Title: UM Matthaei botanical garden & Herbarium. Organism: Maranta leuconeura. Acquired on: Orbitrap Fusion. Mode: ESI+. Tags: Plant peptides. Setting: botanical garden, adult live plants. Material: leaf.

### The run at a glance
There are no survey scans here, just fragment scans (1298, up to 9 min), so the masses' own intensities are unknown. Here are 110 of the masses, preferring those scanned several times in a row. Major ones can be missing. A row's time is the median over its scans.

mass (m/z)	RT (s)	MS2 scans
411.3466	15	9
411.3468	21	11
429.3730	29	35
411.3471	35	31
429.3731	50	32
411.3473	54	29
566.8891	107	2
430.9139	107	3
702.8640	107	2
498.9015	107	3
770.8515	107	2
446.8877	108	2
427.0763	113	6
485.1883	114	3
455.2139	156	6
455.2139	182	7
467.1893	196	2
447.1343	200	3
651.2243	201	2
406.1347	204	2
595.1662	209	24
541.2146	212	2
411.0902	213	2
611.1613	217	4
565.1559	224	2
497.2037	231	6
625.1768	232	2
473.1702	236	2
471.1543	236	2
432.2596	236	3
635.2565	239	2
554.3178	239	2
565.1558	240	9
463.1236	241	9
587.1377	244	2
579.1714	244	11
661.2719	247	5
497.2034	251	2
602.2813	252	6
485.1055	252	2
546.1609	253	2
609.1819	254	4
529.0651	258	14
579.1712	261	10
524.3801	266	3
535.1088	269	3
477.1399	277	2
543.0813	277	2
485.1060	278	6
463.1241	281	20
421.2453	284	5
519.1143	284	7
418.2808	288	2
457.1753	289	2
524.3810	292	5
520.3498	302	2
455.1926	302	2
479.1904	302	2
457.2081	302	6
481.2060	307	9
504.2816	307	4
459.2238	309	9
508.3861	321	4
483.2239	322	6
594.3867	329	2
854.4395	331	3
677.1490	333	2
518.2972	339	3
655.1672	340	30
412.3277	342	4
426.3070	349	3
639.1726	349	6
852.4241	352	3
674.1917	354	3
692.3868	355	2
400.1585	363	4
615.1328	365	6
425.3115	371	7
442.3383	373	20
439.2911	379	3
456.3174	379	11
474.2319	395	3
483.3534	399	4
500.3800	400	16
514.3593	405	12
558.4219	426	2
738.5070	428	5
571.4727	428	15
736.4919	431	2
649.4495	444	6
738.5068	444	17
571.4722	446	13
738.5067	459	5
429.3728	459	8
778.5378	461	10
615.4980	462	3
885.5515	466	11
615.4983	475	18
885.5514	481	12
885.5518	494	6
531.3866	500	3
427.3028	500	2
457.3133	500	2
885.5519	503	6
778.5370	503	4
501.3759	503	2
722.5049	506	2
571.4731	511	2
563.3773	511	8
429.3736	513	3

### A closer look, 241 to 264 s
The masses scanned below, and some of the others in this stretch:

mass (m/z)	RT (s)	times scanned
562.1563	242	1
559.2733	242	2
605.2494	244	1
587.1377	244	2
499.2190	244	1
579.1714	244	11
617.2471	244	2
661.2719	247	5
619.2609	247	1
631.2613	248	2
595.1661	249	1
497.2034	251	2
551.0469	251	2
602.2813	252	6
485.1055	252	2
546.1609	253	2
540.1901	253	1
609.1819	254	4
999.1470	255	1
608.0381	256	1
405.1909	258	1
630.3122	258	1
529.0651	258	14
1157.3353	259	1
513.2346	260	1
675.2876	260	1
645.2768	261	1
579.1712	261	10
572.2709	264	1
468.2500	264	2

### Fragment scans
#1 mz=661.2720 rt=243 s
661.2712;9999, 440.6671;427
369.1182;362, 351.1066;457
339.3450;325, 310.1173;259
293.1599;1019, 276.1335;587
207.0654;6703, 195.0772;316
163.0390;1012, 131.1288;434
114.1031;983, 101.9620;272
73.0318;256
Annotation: Ion formula probably C30H45O16+. This ion alone may not settle the call.
Peak formulas, by exact mass:
661.2712 C30H45O16+ (precursor)
369.1182 C17H21O9+
351.1066 C17H19O8+
293.1599 C13H25O7+
207.0654 C11H11O4+
163.0390 C9H7O3+

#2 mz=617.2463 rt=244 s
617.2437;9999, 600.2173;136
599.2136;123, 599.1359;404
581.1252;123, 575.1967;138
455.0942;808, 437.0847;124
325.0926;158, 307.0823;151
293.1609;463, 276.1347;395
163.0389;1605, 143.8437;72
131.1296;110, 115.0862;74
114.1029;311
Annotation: Ion formula probably C29H37N4O11+. This ion alone may not settle the call.
Peak formulas, by exact mass:
617.2437 C29H37N4O11+ (precursor)
600.2173 C29H34N3O11+ (NH3 lost)
575.1967 C26H31N4O11+ (C3H6 lost)
455.0942 C21H17N3O9+•
437.0847 C18H17N2O11+ (C11H20N2 lost)
276.1347 C14H18N3O3+
163.0389 C9H7O3+
131.1296 C5H15N4+
115.0862 C5H11N2O+
114.1029 C5H12N3+

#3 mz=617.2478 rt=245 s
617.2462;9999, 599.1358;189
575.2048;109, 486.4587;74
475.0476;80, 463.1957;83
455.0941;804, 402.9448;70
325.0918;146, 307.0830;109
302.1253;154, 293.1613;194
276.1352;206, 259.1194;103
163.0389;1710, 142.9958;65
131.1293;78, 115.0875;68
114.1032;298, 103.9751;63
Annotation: Ion formula probably C29H37N4O11+. This ion alone may not settle the call.
Peak formulas, by exact mass:
617.2462 C29H37N4O11+ (precursor)
455.0941 C21H17N3O9+•
302.1253 C13H20NO7+
293.1613 C14H21N4O3+
276.1352 C14H18N3O3+
259.1194 C13H15N4O2+
163.0389 C9H7O3+
131.1293 C5H15N4+
115.0875 C5H11N2O+
114.1032 C5H12N3+

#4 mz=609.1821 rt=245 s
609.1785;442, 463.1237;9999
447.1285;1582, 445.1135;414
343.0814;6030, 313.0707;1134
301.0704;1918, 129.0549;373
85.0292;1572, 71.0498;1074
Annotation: Ion C28H33O15+, likely [M+H]+ of C28H32O15; structure open.
Peak formulas, by exact mass:
609.1785 C28H33O15+ (precursor)
463.1237 C22H23O11+ (C6H10O4 lost)
447.1285 C22H23O10+ (C6H10O5 lost)
445.1135 C22H21O10+ (C6H12O5 lost)
343.0814 C18H15O7+
313.0707 C17H13O6+
301.0704 C16H13O6+
85.0292 C4H5O2+
71.0498 C4H7O+

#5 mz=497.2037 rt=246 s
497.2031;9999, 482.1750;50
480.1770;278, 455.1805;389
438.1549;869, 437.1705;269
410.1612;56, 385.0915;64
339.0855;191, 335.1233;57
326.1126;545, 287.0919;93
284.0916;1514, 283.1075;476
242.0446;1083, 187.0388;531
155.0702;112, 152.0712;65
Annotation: Ion formula probably C24H33O11+. This scan alone may not settle the call.

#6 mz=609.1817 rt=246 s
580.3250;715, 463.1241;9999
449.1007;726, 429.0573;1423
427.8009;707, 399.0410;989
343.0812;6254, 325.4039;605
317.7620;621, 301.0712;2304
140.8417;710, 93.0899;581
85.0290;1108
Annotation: Tentatively Diosmin, COc1ccc(-c2cc(=O)c3c(O)cc(OC4OC(COC5OC(C)C(O)C(O)C5O)C(O)C(O)C4O)cc3o2)cc1O or a related isomer (C28H32O15, [M+H]+).
Chance of each structure for C28H32O15 [M+H]+:
Diosmin, COc1ccc(-c2cc(=O)c3c(O)cc(OC4OC(COC5OC(C)C(O)C(O)C5O)C(O)C(O)C4O)cc3o2)cc1O, p=13%
2''-O-rhamnosylscoparin, COc1cc(-c2cc(=O)c3c(O)cc(O)c(C4OC(CO)C(O)C(O)C4OC4OC(C)C(O)C(O)C4O)c3o2)ccc1O, p=3%
not listed, p=84%
Peak formulas, by exact mass:
463.1241 C22H23O11+ (C6H10O4 lost)
399.0410 C12H15O15+
343.0812 C18H15O7+
301.0712 C16H13O6+
85.0290 C4H5O2+

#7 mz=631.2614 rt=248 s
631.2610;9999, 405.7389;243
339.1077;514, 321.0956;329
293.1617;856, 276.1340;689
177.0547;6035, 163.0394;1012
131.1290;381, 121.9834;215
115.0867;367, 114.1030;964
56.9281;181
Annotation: Ion C29H43O15+, likely [M+H]+ of C29H42O15; structure open. This scan alone may not settle the call.
Peak formulas, by exact mass:
631.2610 C29H43O15+ (precursor)
339.1077 C16H19O8+
321.0956 C16H17O7+
177.0547 C10H9O3+
163.0394 C9H7O3+

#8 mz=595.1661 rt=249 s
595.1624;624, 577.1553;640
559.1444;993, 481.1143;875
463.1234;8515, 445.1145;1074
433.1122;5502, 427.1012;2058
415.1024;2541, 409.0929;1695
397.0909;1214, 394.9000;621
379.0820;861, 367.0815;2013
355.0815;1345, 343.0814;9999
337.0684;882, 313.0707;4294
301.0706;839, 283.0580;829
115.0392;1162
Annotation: Composition C27H31O15+; not identified further.
Peak formulas, by exact mass:
595.1624 C27H31O15+ (precursor)
577.1553 C27H29O14+ (H2O lost)
559.1444 C27H27O13+ (2 H2O lost)
481.1143 C25H21O10+
463.1234 C22H23O11+ (C5H8O4 lost)
445.1145 C22H21O10+ (C5H10O5 lost)
433.1122 C21H21O10+ (C6H10O5 lost)
427.1012 C22H19O9+ (C5H12O6 lost)
415.1024 C21H19O9+ (C6H12O6 lost)
397.0909 C21H17O8+ (C6H14O7 lost)
367.0815 C20H15O7+
355.0815 C19H15O7+
343.0814 C18H15O7+
313.0707 C17H13O6+
301.0706 C16H13O6+
115.0392 C5H7O3+

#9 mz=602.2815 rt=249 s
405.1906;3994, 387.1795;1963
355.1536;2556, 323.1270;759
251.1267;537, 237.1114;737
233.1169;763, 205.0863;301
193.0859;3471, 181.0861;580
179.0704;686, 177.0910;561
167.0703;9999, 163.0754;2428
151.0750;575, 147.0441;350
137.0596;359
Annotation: Tentatively COc1cc(CC(CO)C(COC2OC(CO)C(O)C(O)C2O)Cc2cc(OC)c(O)c(OC)c2)cc(OC)c1O or a related isomer (C28H40O13, [M+NH4]+). Likely class: Lignan glycosides.
Chance of each structure for C28H40O13 [M+NH4]+:
COc1cc(CC(CO)C(COC2OC(CO)C(O)C(O)C2O)Cc2cc(OC)c(O)c(OC)c2)cc(OC)c1O, p=23%
COCC(Cc1cc(OC)c(O)c(OC)c1)C(COC1OC(CO)C(O)C(O)C1O)Cc1cc(O)c(O)c(OC)c1, p=4%
COc1cc(CC(CO)C(CO)Cc2cc(OC)c(OC3OC(CO)C(O)C(O)C3O)c(OC)c2)cc(OC)c1O, p=3%
not listed, p=70%
Peak formulas, by exact mass:
405.1906 C22H29O7+ (C6H15NO6 lost)
323.1270 C20H19O4+
237.1114 C13H17O4+
233.1169 C14H17O3+
193.0859 C11H13O3+
181.0861 C10H13O3+
179.0704 C10H11O3+
177.0910 C11H13O2+
167.0703 C9H11O3+
163.0754 C10H11O2+
151.0750 C9H11O2+

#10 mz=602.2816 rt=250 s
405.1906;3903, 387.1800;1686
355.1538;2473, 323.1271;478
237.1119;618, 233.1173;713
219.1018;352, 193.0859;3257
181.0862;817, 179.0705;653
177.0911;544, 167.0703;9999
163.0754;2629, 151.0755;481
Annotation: Tentatively COc1cc(CC(CO)C(COC2OC(CO)C(O)C(O)C2O)Cc2cc(OC)c(O)c(OC)c2)cc(OC)c1O or a related isomer (C28H40O13, [M+NH4]+).
Chance of each structure for C28H40O13 [M+NH4]+:
COc1cc(CC(CO)C(COC2OC(CO)C(O)C(O)C2O)Cc2cc(OC)c(O)c(OC)c2)cc(OC)c1O, p=23%
COCC(Cc1cc(OC)c(O)c(OC)c1)C(COC1OC(CO)C(O)C(O)C1O)Cc1cc(O)c(O)c(OC)c1, p=4%
COc1cc(CC(CO)C(CO)Cc2cc(OC)c(OC3OC(CO)C(O)C(O)C3O)c(OC)c2)cc(OC)c1O, p=3%
not listed, p=70%
Peak formulas, by exact mass:
405.1906 C22H29O7+ (C6H15NO6 lost)
323.1271 C20H19O4+
237.1119 C13H17O4+
233.1173 C14H17O3+
193.0859 C11H13O3+
181.0862 C10H13O3+
179.0705 C10H11O3+
177.0911 C11H13O2+
167.0703 C9H11O3+
163.0754 C10H11O2+
151.0755 C9H11O2+

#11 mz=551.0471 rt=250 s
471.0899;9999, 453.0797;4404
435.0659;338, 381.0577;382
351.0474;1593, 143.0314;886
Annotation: Ion C21H20NaO14S+, likely [M+Na]+ of C21H20O14S; structure open.
Peak formulas, by exact mass:
471.0899 C21H20NaO11+ (SO3 lost)
453.0797 C21H18NaO10+ (H2O4S lost)
351.0474 C17H12NaO7+ (C4H8O7S lost)
143.0314 C4H8NaO4+

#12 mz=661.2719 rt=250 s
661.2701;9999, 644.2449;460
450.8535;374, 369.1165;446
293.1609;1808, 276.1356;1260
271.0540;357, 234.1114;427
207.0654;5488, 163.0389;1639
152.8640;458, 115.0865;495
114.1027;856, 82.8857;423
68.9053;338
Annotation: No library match. Tentative formulas, best first: C31H41N4O12+ 0.28. Small ions: 115.0865 C5H11N2O+, 114.1027 C5H12N3+.

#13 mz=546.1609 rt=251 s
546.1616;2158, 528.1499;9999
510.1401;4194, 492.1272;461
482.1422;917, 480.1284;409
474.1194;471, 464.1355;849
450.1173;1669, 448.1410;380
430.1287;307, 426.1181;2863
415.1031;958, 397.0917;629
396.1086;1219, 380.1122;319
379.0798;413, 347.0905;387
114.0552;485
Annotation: Ion formula probably C26H28NO12+. This ion alone may not settle the call.
Peak formulas, by exact mass:
546.1616 C26H28NO12+ (precursor)
528.1499 C26H26NO11+ (H2O lost)
510.1401 C26H24NO10+ (2 H2O lost)
480.1284 C25H22NO9+
474.1194 C26H20NO8+
464.1355 C25H22NO8+
450.1173 C24H20NO8+
426.1181 C22H20NO8+ (C4H8O4 lost)
415.1031 C21H19O9+ (C5H9NO3 lost)
397.0917 C21H17O8+ (C5H11NO4 lost)
396.1086 C21H18NO7+ (C5H10O5 lost)
379.0798 C21H15O7+ (C5H13NO5 lost)
114.0552 C5H8NO2+

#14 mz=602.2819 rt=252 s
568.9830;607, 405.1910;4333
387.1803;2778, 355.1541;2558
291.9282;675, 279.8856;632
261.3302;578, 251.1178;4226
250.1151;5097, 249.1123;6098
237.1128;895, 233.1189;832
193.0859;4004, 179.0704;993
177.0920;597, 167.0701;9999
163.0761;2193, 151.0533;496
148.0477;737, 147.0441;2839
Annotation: Tentatively COc1cc(CC(CO)C(COC2OC(CO)C(O)C(O)C2O)Cc2cc(OC)c(O)c(OC)c2)cc(OC)c1O or a related isomer (C28H40O13, [M+NH4]+).
Chance of each structure for C28H40O13 [M+NH4]+:
COc1cc(CC(CO)C(COC2OC(CO)C(O)C(O)C2O)Cc2cc(OC)c(O)c(OC)c2)cc(OC)c1O, p=28%
COCC(Cc1cc(OC)c(O)c(OC)c1)C(COC1OC(CO)C(O)C(O)C1O)Cc1cc(O)c(O)c(OC)c1, p=3%
not listed, p=69%
Peak formulas, by exact mass:
405.1910 C22H29O7+ (C6H15NO6 lost)
249.1123 C14H17O4+
237.1128 C13H17O4+
193.0859 C11H13O3+
179.0704 C10H11O3+
177.0920 C11H13O2+
167.0701 C9H11O3+
163.0761 C10H11O2+
147.0441 C9H7O2+

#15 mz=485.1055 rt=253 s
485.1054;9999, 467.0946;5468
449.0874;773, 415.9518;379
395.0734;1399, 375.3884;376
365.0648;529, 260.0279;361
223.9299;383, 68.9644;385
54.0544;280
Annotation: Ion formula probably C24H21O11+. Possibly formed in the source.

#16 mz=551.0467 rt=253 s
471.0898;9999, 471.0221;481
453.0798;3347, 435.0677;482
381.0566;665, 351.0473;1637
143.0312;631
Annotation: Ion C21H20NaO14S+, likely [M+Na]+ of C21H20O14S; structure open.
Peak formulas, by exact mass:
471.0898 C21H20NaO11+ (SO3 lost)
453.0798 C21H18NaO10+ (H2O4S lost)
381.0566 C18H14NaO8+ (C3H6O6S lost)
351.0473 C17H12NaO7+ (C4H8O7S lost)
143.0312 C4H8NaO4+

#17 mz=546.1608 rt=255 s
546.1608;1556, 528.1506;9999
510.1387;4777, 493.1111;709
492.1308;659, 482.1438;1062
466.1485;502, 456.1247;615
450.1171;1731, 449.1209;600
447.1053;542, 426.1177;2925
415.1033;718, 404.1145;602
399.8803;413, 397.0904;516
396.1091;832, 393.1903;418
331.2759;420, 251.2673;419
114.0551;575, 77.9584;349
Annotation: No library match. Tentative formulas, best first: C24H29NNaO12+ 0.18. Precursor loses H2O to 528.1506, 2 H2O to 510.1387, CH2O2 + H2O to 482.1438. Small ions: 114.0551 C5H8NO2+.

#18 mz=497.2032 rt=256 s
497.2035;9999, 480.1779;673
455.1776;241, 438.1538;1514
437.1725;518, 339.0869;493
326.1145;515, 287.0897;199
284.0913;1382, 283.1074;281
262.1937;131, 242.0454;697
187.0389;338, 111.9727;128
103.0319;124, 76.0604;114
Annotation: Ion formula probably C24H33O11+. This scan alone may not settle the call.

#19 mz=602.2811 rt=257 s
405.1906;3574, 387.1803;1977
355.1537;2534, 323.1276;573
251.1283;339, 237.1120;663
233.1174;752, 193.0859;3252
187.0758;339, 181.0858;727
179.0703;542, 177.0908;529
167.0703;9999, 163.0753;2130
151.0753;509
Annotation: Tentatively COc1cc(CC(CO)C(COC2OC(CO)C(O)C(O)C2O)Cc2cc(OC)c(O)c(OC)c2)cc(OC)c1O or a related isomer (C28H40O13, [M+NH4]+).
Chance of each structure for C28H40O13 [M+NH4]+:
COc1cc(CC(CO)C(COC2OC(CO)C(O)C(O)C2O)Cc2cc(OC)c(O)c(OC)c2)cc(OC)c1O, p=23%
COCC(Cc1cc(OC)c(O)c(OC)c1)C(COC1OC(CO)C(O)C(O)C1O)Cc1cc(O)c(O)c(OC)c1, p=4%
COc1cc(CC(CO)C(CO)Cc2cc(OC)c(OC3OC(CO)C(O)C(O)C3O)c(OC)c2)cc(OC)c1O, p=3%
not listed, p=70%
Peak formulas, by exact mass:
405.1906 C22H29O7+ (C6H15NO6 lost)
323.1276 C20H19O4+
237.1120 C13H17O4+
233.1174 C14H17O3+
193.0859 C11H13O3+
181.0858 C10H13O3+
179.0703 C10H11O3+
177.0908 C11H13O2+
167.0703 C9H11O3+
163.0753 C10H11O2+
151.0753 C9H11O2+

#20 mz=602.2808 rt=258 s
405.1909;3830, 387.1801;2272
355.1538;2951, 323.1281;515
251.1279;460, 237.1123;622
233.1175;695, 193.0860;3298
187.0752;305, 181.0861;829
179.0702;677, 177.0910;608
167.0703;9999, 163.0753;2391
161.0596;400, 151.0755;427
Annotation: Tentatively COc1cc(CC(CO)C(COC2OC(CO)C(O)C(O)C2O)Cc2cc(OC)c(O)c(OC)c2)cc(OC)c1O or a related isomer (C28H40O13, [M+NH4]+). Likely class: Lignan glycosides.
Chance of each structure for C28H40O13 [M+NH4]+:
COc1cc(CC(CO)C(COC2OC(CO)C(O)C(O)C2O)Cc2cc(OC)c(O)c(OC)c2)cc(OC)c1O, p=23%
COCC(Cc1cc(OC)c(O)c(OC)c1)C(COC1OC(CO)C(O)C(O)C1O)Cc1cc(O)c(O)c(OC)c1, p=4%
COc1cc(CC(CO)C(CO)Cc2cc(OC)c(OC3OC(CO)C(O)C(O)C3O)c(OC)c2)cc(OC)c1O, p=3%
not listed, p=70%
Peak formulas, by exact mass:
405.1909 C22H29O7+ (C6H15NO6 lost)
323.1281 C20H19O4+
251.1279 C14H19O4+
237.1123 C13H17O4+
233.1175 C14H17O3+
193.0860 C11H13O3+
181.0861 C10H13O3+
179.0702 C10H11O3+
177.0910 C11H13O2+
167.0703 C9H11O3+
163.0753 C10H11O2+
161.0596 C10H9O2+
151.0755 C9H11O2+

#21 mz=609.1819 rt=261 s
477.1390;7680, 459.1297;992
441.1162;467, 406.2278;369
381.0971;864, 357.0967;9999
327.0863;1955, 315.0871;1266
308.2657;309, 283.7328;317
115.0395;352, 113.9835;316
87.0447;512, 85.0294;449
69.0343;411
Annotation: Ion C28H33O15+, likely [M+H]+ of C28H32O15; structure open.
Peak formulas, by exact mass:
477.1390 C23H25O11+ (C5H8O4 lost)
459.1297 C23H23O10+ (C5H10O5 lost)
441.1162 C23H21O9+ (C5H12O6 lost)
381.0971 C21H17O7+
357.0967 C19H17O7+
327.0863 C18H15O6+
315.0871 C17H15O6+
87.0447 C4H7O2+
85.0294 C4H5O2+
69.0343 C4H5O+

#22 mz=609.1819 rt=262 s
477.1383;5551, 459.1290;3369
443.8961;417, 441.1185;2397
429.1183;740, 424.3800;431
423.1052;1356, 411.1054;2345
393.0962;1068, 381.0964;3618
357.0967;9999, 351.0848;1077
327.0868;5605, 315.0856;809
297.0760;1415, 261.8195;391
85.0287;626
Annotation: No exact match. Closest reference: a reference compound, O=c1c(-c2ccc(O)cc2)coc2c(C3OC(CO)C(O)C(OC4OCC(O)C(O)C4O)C3O)c(O)cc(O)c12 ([M+H]+ 565.1552), shifted by +44.0262 (+C2H4O). So [M+H]+ of C28H32O15. The link is tentative.
Peak formulas, by exact mass:
477.1383 C23H25O11+ (C5H8O4 lost)
459.1290 C23H23O10+ (C5H10O5 lost)
441.1185 C23H21O9+ (C5H12O6 lost)
381.0964 C21H17O7+
357.0967 C19H17O7+
327.0868 C18H15O6+
315.0856 C17H15O6+
297.0760 C17H13O5+
85.0287 C4H5O2+

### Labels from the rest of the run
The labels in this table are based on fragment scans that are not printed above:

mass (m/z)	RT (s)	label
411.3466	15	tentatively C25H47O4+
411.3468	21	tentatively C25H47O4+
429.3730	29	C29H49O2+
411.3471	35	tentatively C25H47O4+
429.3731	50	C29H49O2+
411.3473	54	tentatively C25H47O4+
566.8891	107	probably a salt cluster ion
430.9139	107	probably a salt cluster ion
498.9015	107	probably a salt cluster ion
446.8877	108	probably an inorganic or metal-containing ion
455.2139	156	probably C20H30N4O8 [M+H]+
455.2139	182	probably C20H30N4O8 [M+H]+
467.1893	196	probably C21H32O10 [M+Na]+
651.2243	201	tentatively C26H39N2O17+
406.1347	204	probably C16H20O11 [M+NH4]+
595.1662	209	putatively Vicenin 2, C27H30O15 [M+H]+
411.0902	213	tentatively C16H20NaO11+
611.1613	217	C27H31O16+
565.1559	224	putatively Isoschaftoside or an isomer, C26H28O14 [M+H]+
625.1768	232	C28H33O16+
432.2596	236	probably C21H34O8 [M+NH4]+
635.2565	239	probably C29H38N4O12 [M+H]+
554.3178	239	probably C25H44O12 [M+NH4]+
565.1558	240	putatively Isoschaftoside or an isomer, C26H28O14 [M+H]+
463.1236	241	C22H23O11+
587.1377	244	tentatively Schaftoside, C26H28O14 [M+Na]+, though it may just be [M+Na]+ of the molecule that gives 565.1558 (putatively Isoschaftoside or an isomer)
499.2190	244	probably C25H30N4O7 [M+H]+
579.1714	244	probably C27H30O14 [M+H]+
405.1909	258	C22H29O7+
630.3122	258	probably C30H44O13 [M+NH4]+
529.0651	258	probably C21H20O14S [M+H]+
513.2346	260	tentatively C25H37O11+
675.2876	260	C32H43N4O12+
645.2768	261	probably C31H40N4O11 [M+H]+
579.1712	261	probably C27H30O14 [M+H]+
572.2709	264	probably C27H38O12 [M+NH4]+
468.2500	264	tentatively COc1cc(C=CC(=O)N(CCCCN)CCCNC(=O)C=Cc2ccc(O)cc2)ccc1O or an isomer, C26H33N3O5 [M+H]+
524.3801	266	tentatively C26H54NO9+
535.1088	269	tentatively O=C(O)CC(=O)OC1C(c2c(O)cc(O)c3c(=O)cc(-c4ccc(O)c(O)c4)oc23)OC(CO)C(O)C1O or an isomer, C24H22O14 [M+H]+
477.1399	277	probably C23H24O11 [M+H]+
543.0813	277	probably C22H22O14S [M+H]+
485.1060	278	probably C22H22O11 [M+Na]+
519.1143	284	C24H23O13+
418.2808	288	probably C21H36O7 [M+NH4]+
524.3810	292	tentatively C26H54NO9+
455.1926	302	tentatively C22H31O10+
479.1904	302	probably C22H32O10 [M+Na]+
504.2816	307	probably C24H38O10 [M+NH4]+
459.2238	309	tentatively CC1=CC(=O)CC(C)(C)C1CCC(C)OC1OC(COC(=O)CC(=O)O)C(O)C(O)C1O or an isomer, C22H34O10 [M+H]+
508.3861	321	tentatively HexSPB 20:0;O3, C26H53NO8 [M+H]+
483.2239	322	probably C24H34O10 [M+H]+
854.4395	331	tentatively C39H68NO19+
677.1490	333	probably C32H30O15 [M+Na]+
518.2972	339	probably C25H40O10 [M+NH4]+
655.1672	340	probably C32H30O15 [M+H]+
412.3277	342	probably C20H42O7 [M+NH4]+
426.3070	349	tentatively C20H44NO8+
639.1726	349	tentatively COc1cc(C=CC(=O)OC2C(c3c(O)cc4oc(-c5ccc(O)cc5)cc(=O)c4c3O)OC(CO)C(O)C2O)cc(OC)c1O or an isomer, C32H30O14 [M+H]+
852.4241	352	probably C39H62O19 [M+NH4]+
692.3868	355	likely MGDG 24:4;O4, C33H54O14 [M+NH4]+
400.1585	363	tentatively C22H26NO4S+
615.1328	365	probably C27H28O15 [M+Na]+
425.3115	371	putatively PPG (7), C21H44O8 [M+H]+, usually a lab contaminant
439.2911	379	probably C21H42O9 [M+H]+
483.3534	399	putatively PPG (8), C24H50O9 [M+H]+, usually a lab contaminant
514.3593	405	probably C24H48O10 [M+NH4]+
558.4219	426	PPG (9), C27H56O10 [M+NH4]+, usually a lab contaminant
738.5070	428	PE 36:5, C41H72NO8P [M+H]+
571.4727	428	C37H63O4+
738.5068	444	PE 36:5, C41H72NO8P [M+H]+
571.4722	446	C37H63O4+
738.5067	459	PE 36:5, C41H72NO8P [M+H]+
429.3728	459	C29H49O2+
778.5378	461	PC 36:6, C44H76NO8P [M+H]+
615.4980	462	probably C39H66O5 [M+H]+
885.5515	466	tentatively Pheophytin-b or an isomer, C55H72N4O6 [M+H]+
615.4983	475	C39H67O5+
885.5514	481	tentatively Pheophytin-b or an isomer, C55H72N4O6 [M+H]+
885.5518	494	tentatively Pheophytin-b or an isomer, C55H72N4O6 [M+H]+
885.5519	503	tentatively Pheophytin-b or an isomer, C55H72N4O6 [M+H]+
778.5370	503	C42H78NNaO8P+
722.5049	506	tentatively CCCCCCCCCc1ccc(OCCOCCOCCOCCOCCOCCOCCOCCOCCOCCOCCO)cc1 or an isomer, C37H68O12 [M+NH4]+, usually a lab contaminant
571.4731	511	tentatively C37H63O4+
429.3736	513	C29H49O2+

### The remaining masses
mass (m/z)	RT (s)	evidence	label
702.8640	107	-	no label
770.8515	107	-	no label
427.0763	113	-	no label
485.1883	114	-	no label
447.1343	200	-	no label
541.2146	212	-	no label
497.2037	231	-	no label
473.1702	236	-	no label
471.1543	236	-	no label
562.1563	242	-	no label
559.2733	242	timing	probably [M+Na]+ of the molecule that gives 554.3178 (C25H44O12)
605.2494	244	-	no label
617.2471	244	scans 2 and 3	tentatively C29H37N4O11+
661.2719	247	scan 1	tentatively C30H45O16+
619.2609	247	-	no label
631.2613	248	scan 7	probably C29H42O15 [M+H]+
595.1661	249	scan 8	C27H31O15+
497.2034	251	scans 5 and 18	tentatively C24H33O11+
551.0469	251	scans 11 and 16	probably C21H20O14S [M+Na]+
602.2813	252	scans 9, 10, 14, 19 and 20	tentatively COc1cc(CC(CO)C(COC2OC(CO)C(O)C(O)C2O)Cc2cc(OC)c(O)c(OC)c2)cc(OC)c1O or an isomer, C28H40O13 [M+NH4]+
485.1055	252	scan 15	tentatively C24H21O11+
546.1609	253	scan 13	tentatively C26H28NO12+
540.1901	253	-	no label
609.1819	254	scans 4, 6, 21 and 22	tentatively Diosmin or an isomer, C28H32O15 [M+H]+
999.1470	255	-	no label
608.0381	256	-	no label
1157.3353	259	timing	probably [2M+H]+ of the molecule that gives 579.1712 (C27H30O14)
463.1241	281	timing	probably [M+H]+ of the molecule that gives 485.1060 (C22H22O11)
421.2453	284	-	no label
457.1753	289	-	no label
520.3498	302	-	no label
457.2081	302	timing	probably [M+H]+ of the molecule that gives 479.1904 (C22H32O10)
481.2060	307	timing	probably [M+Na]+ of the molecule that gives 459.2238 (C22H34O10)
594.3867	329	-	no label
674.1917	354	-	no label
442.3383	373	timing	probably [M+NH4]+ of the molecule that gives 425.3115 (putatively PPG (7)), usually a lab contaminant
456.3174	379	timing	probably [M+NH4]+ of the molecule that gives 439.2911 (C21H42O9)
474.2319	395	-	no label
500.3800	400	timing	probably [M+NH4]+ of the molecule that gives 483.3534 (putatively PPG (8)), usually a lab contaminant
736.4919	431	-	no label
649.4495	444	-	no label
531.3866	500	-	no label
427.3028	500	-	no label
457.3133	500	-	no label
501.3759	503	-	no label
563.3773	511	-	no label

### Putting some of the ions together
- At 239 s, 2 masses probably come from one molecule, C25H44O12: 554.3178 [M+NH4]+ and 559.2733 [M+Na]+.
- At 261 s, 2 masses probably come from one molecule, C27H30O14: 579.1712 [M+H]+ and 1157.3353 [2M+H]+.
- At 278 s, 2 masses probably come from one molecule, C22H22O11: 485.1060 [M+Na]+ and 463.1241 [M+H]+.
- At 302 s, 2 masses probably come from one molecule, C22H32O10: 479.1904 [M+Na]+ and 457.2081 [M+H]+.
- At 309 s, 2 masses probably come from one molecule, tentatively CC1=CC(=O)CC(C)(C)C1CCC(C)OC1OC(COC(=O)CC(=O)O)C(O)C(O)C1O or an isomer (C22H34O10): 459.2238 [M+H]+ and 481.2060 [M+Na]+.
- At 371 s, 2 masses probably come from one molecule, putatively PPG (7) (C21H44O8), usually a lab contaminant: 425.3115 [M+H]+ and 442.3383 [M+NH4]+.
- At 379 s, 2 masses probably come from one molecule, C21H42O9: 439.2911 [M+H]+ and 456.3174 [M+NH4]+.
- At 399 s, 2 masses probably come from one molecule, putatively PPG (8) (C24H50O9), usually a lab contaminant: 483.3534 [M+H]+ and 500.3800 [M+NH4]+.